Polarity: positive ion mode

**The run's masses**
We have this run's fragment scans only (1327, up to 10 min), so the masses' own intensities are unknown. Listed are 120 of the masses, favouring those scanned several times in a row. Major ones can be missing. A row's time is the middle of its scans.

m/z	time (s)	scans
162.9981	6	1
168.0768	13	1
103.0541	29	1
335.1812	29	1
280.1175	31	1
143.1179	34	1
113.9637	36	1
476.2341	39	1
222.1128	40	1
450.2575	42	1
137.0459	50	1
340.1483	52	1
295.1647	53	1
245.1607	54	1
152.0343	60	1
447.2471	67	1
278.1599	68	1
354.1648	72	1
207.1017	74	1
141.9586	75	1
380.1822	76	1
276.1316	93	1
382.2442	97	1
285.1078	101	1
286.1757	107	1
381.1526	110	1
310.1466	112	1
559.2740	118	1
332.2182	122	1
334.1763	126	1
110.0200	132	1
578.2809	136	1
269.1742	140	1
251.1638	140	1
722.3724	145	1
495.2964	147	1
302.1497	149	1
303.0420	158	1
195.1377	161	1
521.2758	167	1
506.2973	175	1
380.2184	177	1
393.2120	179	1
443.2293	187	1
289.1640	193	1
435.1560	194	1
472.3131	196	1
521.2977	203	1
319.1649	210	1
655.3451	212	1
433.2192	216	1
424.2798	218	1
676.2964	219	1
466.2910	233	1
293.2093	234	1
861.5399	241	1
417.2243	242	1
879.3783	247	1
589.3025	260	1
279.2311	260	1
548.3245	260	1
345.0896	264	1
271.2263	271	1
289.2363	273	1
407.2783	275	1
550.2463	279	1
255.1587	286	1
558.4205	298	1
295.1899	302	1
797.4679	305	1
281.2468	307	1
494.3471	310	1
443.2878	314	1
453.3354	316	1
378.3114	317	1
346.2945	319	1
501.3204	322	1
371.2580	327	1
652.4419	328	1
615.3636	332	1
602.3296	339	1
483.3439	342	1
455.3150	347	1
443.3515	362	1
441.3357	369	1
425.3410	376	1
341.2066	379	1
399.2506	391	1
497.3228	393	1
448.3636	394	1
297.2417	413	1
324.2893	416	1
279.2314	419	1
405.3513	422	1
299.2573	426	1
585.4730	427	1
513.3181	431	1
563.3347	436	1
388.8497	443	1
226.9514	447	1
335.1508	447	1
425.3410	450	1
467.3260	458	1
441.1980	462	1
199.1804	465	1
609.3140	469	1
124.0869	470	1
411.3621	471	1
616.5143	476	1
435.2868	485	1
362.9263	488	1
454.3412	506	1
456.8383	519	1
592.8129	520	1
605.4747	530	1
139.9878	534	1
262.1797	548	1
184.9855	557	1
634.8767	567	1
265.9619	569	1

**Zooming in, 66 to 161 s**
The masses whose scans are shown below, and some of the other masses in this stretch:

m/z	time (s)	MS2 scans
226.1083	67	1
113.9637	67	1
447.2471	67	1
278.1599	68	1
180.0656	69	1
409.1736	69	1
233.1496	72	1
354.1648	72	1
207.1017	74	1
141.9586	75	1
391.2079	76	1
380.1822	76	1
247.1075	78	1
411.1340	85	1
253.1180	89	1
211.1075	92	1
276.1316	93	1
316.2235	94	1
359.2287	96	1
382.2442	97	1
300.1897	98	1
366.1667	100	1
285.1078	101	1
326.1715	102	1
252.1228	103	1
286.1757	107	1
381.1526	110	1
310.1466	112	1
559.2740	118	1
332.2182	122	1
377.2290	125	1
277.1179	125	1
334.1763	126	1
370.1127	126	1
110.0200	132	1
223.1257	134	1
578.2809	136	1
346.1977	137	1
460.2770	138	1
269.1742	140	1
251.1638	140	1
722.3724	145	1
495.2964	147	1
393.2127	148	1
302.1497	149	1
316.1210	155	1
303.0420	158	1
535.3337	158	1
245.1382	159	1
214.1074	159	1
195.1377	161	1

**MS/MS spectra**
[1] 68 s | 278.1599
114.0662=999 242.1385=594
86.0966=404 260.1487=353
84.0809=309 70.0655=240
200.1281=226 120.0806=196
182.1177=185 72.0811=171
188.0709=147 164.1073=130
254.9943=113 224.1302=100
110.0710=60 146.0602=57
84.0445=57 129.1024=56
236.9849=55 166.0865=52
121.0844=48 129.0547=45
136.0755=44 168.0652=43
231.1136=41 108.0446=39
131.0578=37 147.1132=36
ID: C12H24NO6+; most likely C12H23NO6 as [M+H]+. No structure assigned.
Assigned peaks:
  260.1487: C12H22NO5+ (loss of H2O)
  242.1385: C12H20NO4+ (loss of 2 H2O)
  200.1281: C10H18NO3+ (loss of C2H6O3)
  182.1177: C10H16NO2+
  166.0865: C9H12NO2+
  164.1073: C10H14NO+
  146.0602: C9H8NO+
  136.0755: C8H10NO+
  129.0547: C6H9O3+
  120.0806: C8H10N+
  86.0966: C5H12N+
  84.0809: C5H10N+
  84.0445: C4H6NO+
  72.0811: C4H10N+
  70.0655: C4H8N+

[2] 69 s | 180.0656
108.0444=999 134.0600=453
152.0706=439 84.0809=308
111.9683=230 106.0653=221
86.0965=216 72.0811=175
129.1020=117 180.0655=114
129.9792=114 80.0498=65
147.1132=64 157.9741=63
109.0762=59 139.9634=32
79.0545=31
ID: Ion formula C9H10NO3+; adduct and structure open.
Assigned peaks:
  180.0655: C9H10NO3+ (precursor)
  152.0706: C8H10NO2+ (loss of CO)
  134.0600: C8H8NO+ (loss of CH2O2)
  108.0444: C6H6NO+ (loss of C3H4O2)
  106.0653: C7H8N+ (loss of C2H2O3)
  80.0498: C5H6N+
Possible structures (probability):
  2-[2-formyl-5-(hydroxymethyl)pyrrol-1-yl]propanoic acid, CC(C(=O)O)n1c(C=O)ccc1CO as [M+H-H2O]+ (in silico): 0.08
  CC1C(=O)OCc2ccc(C=O)n21 as [M+H]+: 0.04
  none of these: 0.88

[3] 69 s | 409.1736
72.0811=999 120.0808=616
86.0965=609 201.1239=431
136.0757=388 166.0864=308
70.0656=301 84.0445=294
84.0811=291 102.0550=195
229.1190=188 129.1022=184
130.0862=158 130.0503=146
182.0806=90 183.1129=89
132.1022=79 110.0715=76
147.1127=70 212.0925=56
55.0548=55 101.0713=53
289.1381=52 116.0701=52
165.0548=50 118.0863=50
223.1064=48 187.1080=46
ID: Tentatively Gln-Asp-Phe, NC(=O)CCC(N)C(=O)NC(CC(=O)O)C(=O)NC(Cc1ccccc1)C(=O)O or a related isomer (C18H24N4O7, [M+H]+). A better scan would help confirm this.
Assigned peaks:
  289.1381: C12H21N2O6+
  229.1190: C10H17N2O4+
  223.1064: C11H15N2O3+
  212.0925: C10H14NO4+
  201.1239: C9H17N2O3+
  187.1080: C8H15N2O3+
  183.1129: C9H15N2O2+
  182.0806: C9H12NO3+
  166.0864: C9H12NO2+
  165.0548: C9H9O3+
  147.1127: C6H15N2O2+
  136.0757: C8H10NO+
  132.1022: C6H14NO2+
  130.0862: C6H12NO2+
  130.0503: C5H8NO3+
  129.1022: C6H13N2O+
  120.0808: C8H10N+
  118.0863: C5H12NO2+
  116.0701: C5H10NO2+
  110.0715: C5H8N3+
  102.0550: C4H8NO2+
  101.0713: C4H9N2O+
  86.0965: C5H12N+
  84.0811: C5H10N+
  84.0445: C4H6NO+
  72.0811: C4H10N+
  70.0656: C4H8N+
  55.0548: C4H7+

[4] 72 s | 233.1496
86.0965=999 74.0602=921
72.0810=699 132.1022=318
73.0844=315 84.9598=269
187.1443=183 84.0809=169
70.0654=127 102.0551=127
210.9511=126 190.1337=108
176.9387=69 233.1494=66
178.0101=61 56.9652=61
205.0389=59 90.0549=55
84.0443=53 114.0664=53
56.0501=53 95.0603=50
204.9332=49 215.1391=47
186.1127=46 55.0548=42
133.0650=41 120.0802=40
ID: Ion formula C10H21N2O4+; adduct and structure open.
Assigned peaks:
  233.1494: C10H21N2O4+ (precursor)
  215.1391: C10H19N2O3+ (loss of H2O)
  187.1443: C9H19N2O2+ (loss of CH2O2)
  186.1127: C9H16NO3+ (loss of CH5NO)
  133.0650: C9H9O+
  132.1022: C6H14NO2+
  102.0551: C4H8NO2+
  95.0603: C5H7N2+
  90.0549: C3H8NO2+
  86.0965: C5H12N+
  84.0809: C5H10N+
  84.0443: C4H6NO+
  74.0602: C3H8NO+
  72.0810: C4H10N+
  70.0654: C4H8N+
  56.0501: C3H6N+
  55.0548: C4H7+

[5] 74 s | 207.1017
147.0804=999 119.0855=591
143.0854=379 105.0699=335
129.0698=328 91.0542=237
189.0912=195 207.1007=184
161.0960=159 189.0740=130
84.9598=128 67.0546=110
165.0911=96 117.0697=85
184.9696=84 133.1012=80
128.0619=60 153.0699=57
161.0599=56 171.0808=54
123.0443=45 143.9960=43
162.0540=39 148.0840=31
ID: Ion formula C12H15O3+; adduct and structure open.
Assigned peaks:
  207.1007: C12H15O3+ (precursor)
  189.0912: C12H13O2+ (loss of H2O)
  171.0808: C12H11O+ (loss of 2 H2O)
  165.0911: C10H13O2+ (loss of C2H2O)
  161.0960: C11H13O+ (loss of CH2O2)
  161.0599: C10H9O2+ (loss of C2H6O)
  153.0699: C12H9+ (loss of 3 H2O)
  147.0804: C10H11O+ (loss of C2H4O2)
  143.0854: C11H11+ (loss of CH2O2 + H2O)
  133.1012: C10H13+ (loss of C2H2O3)
  129.0698: C10H9+ (loss of C2H6O3)
  123.0443: C7H7O2+ (loss of C5H8O)
  119.0855: C9H11+ (loss of C3H4O3)
  117.0697: C9H9+ (loss of C3H6O3)
  105.0699: C8H9+
  91.0542: C7H7+
  67.0546: C5H7+
Possible structures for C12H14O3 [M+H]+ (probability):
  CC(=O)C=CC=CC=CC1CCC(=O)O1 (in silico): 0.06
  1,5,5a,6,7,8a,9,9a-octahydroazuleno[6,7-b]furan-2,8-dione, O=C1CC2CC3C(=O)CCC3CC=C2O1: 0.06
  none of these: 0.88

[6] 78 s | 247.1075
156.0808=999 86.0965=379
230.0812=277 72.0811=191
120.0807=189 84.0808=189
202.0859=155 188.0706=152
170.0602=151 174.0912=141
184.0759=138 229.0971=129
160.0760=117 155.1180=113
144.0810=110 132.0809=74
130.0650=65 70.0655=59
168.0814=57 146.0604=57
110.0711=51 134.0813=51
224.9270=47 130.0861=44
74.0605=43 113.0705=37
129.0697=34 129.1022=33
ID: C13H15N2O3+; most likely C13H14N2O3 as [M+H]+. No structure assigned.
Assigned peaks:
  230.0812: C13H12NO3+ (loss of NH3)
  229.0971: C13H13N2O2+ (loss of H2O)
  202.0859: C12H12NO2+ (loss of CH3NO)
  188.0706: C11H10NO2+ (loss of C2H5NO)
  184.0759: C12H10NO+ (loss of CH5NO2)
  174.0912: C11H12NO+ (loss of C2H3NO2)
  170.0602: C11H8NO+ (loss of C2H7NO2)
  168.0814: C12H10N+ (loss of CH5NO3)
  160.0760: C10H10NO+ (loss of C3H5NO2)
  156.0808: C11H10N+ (loss of C2H5NO3)
  146.0604: C9H8NO+
  144.0810: C10H10N+
  132.0809: C9H10N+
  130.0650: C9H8N+
  120.0807: C8H10N+
  84.0808: C5H10N+
  74.0605: C3H8NO+
  72.0811: C4H10N+
  70.0655: C4H8N+
Possible structures for C13H14N2O3 [M+H]+ (probability):
  O=C(O)C1Cc2c([nH]c3ccccc23)C(CO)N1: 0.43
  2-amino-5-(1H-indol-3-yl)-4-oxopentanoic acid, NC(CC(=O)Cc1c[nH]c2ccccc12)C(=O)O: 0.04
  none of these: 0.53

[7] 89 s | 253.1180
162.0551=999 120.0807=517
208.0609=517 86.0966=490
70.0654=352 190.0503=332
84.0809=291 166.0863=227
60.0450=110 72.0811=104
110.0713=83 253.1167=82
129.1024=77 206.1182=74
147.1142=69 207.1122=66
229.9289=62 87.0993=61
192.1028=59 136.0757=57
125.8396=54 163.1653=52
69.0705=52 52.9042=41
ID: Ion formula C12H17N2O4+; adduct and structure open.
Assigned peaks:
  253.1167: C12H17N2O4+ (precursor)
  208.0609: C10H10NO4+ (loss of C2H7N)
  207.1122: C11H15N2O2+ (loss of CH2O2)
  192.1028: C11H14NO2+ (loss of CH3NO2)
  190.0503: C10H8NO3+
  166.0863: C9H12NO2+ (loss of C3H5NO2)
  162.0551: C9H8NO2+ (loss of C3H9NO2)
  136.0757: C8H10NO+
  129.1024: C6H13N2O+
  120.0807: C8H10N+
  86.0966: C5H12N+
  84.0809: C5H10N+
  72.0811: C4H10N+
  70.0654: C4H8N+
  69.0705: C5H9+
  60.0450: C2H6NO+

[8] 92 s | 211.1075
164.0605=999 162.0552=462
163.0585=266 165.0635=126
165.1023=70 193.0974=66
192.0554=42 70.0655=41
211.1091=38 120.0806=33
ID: Tentative composition C10H15N2O3+. Some main peaks are unassigned, so the spectrum may be mixed.

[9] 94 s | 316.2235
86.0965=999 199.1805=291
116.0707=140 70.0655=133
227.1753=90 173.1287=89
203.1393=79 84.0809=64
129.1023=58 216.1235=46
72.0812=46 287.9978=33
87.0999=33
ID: C15H30N3O4+; most likely C15H29N3O4 as [M+H]+. No structure assigned.
Assigned peaks:
  227.1753: C12H23N2O2+ (loss of C3H7NO2)
  216.1235: C10H18NO4+
  203.1393: C9H19N2O3+
  199.1805: C11H23N2O+
  173.1287: C8H17N2O2+
  129.1023: C6H13N2O+
  116.0707: C5H10NO2+
  86.0965: C5H12N+
  84.0809: C5H10N+
  72.0812: C4H10N+
  70.0655: C4H8N+

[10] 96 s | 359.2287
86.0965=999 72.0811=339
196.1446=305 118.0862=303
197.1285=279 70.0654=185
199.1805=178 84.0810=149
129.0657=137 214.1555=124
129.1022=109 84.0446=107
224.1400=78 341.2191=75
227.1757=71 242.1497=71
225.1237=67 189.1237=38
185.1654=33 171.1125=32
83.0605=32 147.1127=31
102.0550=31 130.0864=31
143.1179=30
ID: C16H31N4O5+; most likely C16H30N4O5 as [M+H]+. No structure assigned.
Assigned peaks:
  341.2191: C16H29N4O4+ (loss of H2O)
  242.1497: C11H20N3O3+
  227.1757: C12H23N2O2+
  225.1237: C11H17N2O3+
  224.1400: C11H18N3O2+
  214.1555: C10H20N3O2+
  199.1805: C11H23N2O+
  197.1285: C10H17N2O2+
  196.1446: C10H18N3O+
  129.1022: C6H13N2O+
  129.0657: C5H9N2O2+
  118.0862: C5H12NO2+
  86.0965: C5H12N+
  84.0810: C5H10N+
  84.0446: C4H6NO+
  72.0811: C4H10N+
  70.0654: C4H8N+
Possible structures for C16H30N4O5 [M+H]+ (probability):
  Gln-Leu-Val, CC(C)CC(NC(=O)C(N)CCC(N)=O)C(=O)NC(C(=O)O)C(C)C: 0.12
  Gln-Ile-Val, CCC(C)C(NC(=O)C(N)CCC(N)=O)C(=O)NC(C(=O)O)C(C)C: 0.08
  none of these: 0.80

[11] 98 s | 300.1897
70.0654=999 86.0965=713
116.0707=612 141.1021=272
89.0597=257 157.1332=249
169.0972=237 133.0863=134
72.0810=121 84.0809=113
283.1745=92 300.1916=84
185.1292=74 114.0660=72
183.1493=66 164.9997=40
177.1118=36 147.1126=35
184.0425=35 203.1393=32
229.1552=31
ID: C14H26N3O4+; most likely C14H25N3O4 as [M+H]+. No structure assigned. Class: Carboxylic acids and derivatives.
Assigned peaks:
  300.1916: C14H26N3O4+ (precursor)
  185.1292: C9H17N2O2+
  183.1493: C10H19N2O+
  169.0972: C8H13N2O2+
  157.1332: C8H17N2O+
  141.1021: C7H13N2O+
  116.0707: C5H10NO2+
  114.0660: C4H8N3O+
  86.0965: C5H12N+
  84.0809: C5H10N+
  72.0810: C4H10N+
  70.0654: C4H8N+
Possible structures for C14H25N3O4 [M+H]+ (probability):
  Ala-Ile-Pro, CCC(C)C(NC(=O)C(C)N)C(=O)N1CCCC1C(=O)O: 0.21
  Ala-Leu-Pro, CC(C)CC(NC(=O)C(C)N)C(=O)N1CCCC1C(=O)O: 0.07
  none of these: 0.72

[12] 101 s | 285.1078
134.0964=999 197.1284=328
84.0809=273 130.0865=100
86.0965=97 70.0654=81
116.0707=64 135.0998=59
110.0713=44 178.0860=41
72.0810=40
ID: C12H17N2O6+ fits the precursor's mass; [M+H]+ of C12H16N2O6. Structure not assigned.
Assigned peaks:
  197.1284: C10H17N2O2+ (loss of C2O4)
  178.0860: C10H12NO2+
  134.0964: C9H12N+
  130.0865: C6H12NO2+
  116.0707: C5H10NO2+
  86.0965: C5H12N+
  84.0809: C5H10N+
  70.0654: C4H8N+

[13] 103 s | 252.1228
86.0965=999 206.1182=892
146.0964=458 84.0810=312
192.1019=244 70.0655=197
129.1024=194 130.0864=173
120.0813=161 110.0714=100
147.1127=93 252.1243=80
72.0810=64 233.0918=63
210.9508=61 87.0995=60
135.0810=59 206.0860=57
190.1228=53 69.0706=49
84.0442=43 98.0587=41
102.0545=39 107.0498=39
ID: C13H18NO4+; most likely C13H17NO4 as [M+H]+. No structure assigned.
Assigned peaks:
  252.1243: C13H18NO4+ (precursor)
  206.1182: C12H16NO2+ (loss of CH2O2)
  192.1019: C11H14NO2+ (loss of C2H4O2)
  190.1228: C12H16NO+ (loss of CH2O3)
  146.0964: C10H12N+
  135.0810: C9H11O+
  130.0864: C6H12NO2+
  120.0813: C8H10N+
  86.0965: C5H12N+
  84.0810: C5H10N+
  84.0442: C4H6NO+
  72.0810: C4H10N+
  70.0655: C4H8N+
  69.0706: C5H9+

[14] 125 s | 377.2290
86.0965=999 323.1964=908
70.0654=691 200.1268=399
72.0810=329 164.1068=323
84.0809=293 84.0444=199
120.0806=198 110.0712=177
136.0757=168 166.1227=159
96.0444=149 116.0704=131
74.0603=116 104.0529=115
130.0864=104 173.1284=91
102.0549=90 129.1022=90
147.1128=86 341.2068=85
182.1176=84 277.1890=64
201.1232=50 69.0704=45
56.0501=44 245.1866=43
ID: C17H33N2O7+; most likely C17H32N2O7 as [M+H]+. No structure assigned.
Assigned peaks:
  341.2068: C17H29N2O5+ (loss of 2 H2O)
  323.1964: C17H27N2O4+ (loss of 3 H2O)
  245.1866: C12H25N2O3+
  201.1232: C9H17N2O3+
  182.1176: C10H16NO2+
  173.1284: C8H17N2O2+
  166.1227: C10H16NO+
  164.1068: C10H14NO+
  147.1128: C6H15N2O2+
  136.0757: C8H10NO+
  130.0864: C6H12NO2+
  129.1022: C6H13N2O+
  120.0806: C8H10N+
  116.0704: C5H10NO2+
  102.0549: C4H8NO2+
  96.0444: C5H6NO+
  86.0965: C5H12N+
  84.0809: C5H10N+
  84.0444: C4H6NO+
  74.0603: C3H8NO+
  72.0810: C4H10N+
  70.0654: C4H8N+
  69.0704: C5H9+
  56.0501: C3H6N+

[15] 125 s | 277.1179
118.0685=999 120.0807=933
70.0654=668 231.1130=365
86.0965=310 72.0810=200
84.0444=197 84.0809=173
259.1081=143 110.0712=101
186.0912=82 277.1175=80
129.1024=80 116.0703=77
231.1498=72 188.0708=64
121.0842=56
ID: Ion formula C14H17N2O4+; adduct and structure open. Class: Carboxylic acids and derivatives.
Assigned peaks:
  277.1175: C14H17N2O4+ (precursor)
  259.1081: C14H15N2O3+ (loss of H2O)
  231.1130: C13H15N2O2+ (loss of CH2O2)
  188.0708: C11H10NO2+ (loss of C3H7NO2)
  186.0912: C12H12NO+ (loss of C2H5NO3)
  129.1024: C6H13N2O+
  120.0807: C8H10N+
  116.0703: C5H10NO2+
  86.0965: C5H12N+
  84.0809: C5H10N+
  84.0444: C4H6NO+
  72.0810: C4H10N+
  70.0654: C4H8N+

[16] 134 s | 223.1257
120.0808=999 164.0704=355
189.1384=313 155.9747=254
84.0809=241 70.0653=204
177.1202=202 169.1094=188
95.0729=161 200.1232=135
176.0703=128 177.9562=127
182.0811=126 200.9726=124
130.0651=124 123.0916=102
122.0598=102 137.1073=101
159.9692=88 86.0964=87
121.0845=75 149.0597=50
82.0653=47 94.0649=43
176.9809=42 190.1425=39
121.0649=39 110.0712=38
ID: Losses from the precursor: H2S to 189.1384, CH2O2 to 177.1202. Small ions: 137.1073 C8H13N2+, 123.0916 C7H11N2+, 120.0808 C8H10N+, 86.0964 C5H12N+, 84.0809 C5H10N+, 70.0653 C4H8N+. Commonly read as 120.0808 (phenylalanine immonium), 84.0809 (lysine or pipecolate immonium), 70.0653 (proline immonium), though other structures fit.

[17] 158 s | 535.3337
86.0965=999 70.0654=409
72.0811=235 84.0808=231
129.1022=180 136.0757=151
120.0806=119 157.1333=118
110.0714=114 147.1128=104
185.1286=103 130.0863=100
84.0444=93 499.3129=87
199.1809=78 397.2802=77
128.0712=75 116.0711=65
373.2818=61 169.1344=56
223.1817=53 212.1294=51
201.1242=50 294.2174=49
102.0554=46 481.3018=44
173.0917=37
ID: C24H47N4O9+; most likely C24H46N4O9 as [M+H]+. No structure assigned.
Assigned peaks:
  499.3129: C24H43N4O7+ (loss of 2 H2O)
  481.3018: C24H41N4O6+ (loss of 3 H2O)
  373.2818: C18H37N4O4+
  294.2174: C16H28N3O2+
  223.1817: C13H23N2O+
  212.1294: C11H18NO3+
  201.1242: C9H17N2O3+
  199.1809: C11H23N2O+
  185.1286: C9H17N2O2+
  169.1344: C9H17N2O+
  157.1333: C8H17N2O+
  147.1128: C6H15N2O2+
  136.0757: C8H10NO+
  130.0863: C6H12NO2+
  129.1022: C6H13N2O+
  128.0712: C6H10NO2+
  120.0806: C8H10N+
  116.0711: C5H10NO2+
  110.0714: C5H8N3+
  102.0554: C4H8NO2+
  86.0965: C5H12N+
  84.0808: C5H10N+
  84.0444: C4H6NO+
  72.0811: C4H10N+
  70.0654: C4H8N+

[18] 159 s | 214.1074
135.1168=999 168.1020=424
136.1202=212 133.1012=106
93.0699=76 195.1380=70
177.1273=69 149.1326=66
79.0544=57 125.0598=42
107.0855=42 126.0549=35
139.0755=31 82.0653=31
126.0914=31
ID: C10H16NO4+; most likely C10H15NO4 as [M+H]+. No structure assigned.

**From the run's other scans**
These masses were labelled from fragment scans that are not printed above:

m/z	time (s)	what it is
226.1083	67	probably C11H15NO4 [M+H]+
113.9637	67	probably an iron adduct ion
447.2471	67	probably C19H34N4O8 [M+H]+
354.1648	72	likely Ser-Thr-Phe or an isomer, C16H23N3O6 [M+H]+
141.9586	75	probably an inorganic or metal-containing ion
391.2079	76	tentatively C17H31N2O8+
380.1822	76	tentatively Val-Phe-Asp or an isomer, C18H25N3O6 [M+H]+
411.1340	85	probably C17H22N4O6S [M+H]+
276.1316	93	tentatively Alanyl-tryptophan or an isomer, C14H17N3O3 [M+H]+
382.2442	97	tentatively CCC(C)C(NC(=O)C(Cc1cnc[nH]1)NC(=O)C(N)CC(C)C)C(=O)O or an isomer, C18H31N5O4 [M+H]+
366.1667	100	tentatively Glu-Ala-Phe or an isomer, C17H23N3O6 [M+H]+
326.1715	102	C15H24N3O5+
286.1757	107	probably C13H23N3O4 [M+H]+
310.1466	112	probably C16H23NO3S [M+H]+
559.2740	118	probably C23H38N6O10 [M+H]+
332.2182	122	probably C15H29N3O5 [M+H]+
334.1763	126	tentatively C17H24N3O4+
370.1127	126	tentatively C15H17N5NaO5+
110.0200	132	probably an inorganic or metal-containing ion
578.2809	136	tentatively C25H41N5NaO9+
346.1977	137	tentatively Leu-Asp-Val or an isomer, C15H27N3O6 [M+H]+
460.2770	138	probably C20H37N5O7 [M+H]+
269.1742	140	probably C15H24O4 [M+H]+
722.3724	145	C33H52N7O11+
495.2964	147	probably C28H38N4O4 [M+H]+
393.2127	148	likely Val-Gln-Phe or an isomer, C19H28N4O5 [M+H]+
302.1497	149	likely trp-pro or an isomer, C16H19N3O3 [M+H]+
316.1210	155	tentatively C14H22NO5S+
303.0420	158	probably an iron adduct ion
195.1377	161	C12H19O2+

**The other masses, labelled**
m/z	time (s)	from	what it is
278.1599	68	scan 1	probably C12H23NO6 [M+H]+
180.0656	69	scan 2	C9H10NO3+
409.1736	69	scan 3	tentatively Gln-Asp-Phe or an isomer, C18H24N4O7 [M+H]+
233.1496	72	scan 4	C10H21N2O4+
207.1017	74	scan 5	C12H15O3+
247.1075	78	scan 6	probably C13H14N2O3 [M+H]+
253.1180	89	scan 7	C12H17N2O4+
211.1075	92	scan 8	tentatively C10H15N2O3+ (the spectrum may be mixed)
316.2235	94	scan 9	probably C15H29N3O4 [M+H]+
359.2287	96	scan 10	probably C16H30N4O5 [M+H]+
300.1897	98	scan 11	probably C14H25N3O4 [M+H]+
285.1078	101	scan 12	probably C12H16N2O6 [M+H]+
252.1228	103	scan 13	probably C13H17NO4 [M+H]+
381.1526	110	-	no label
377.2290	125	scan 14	probably C17H32N2O7 [M+H]+
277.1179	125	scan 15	C14H17N2O4+
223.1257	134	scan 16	no label
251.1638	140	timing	probably [M+H-H2O]+ of the molecule that gives 269.1742 (C15H24O4)
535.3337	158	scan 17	probably C24H46N4O9 [M+H]+
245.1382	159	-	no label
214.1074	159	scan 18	probably C10H15NO4 [M+H]+

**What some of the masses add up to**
- At 140 s, 2 masses probably come from one molecule, C15H24O4: 269.1742 [M+H]+ and 251.1638 [M+H-H2O]+.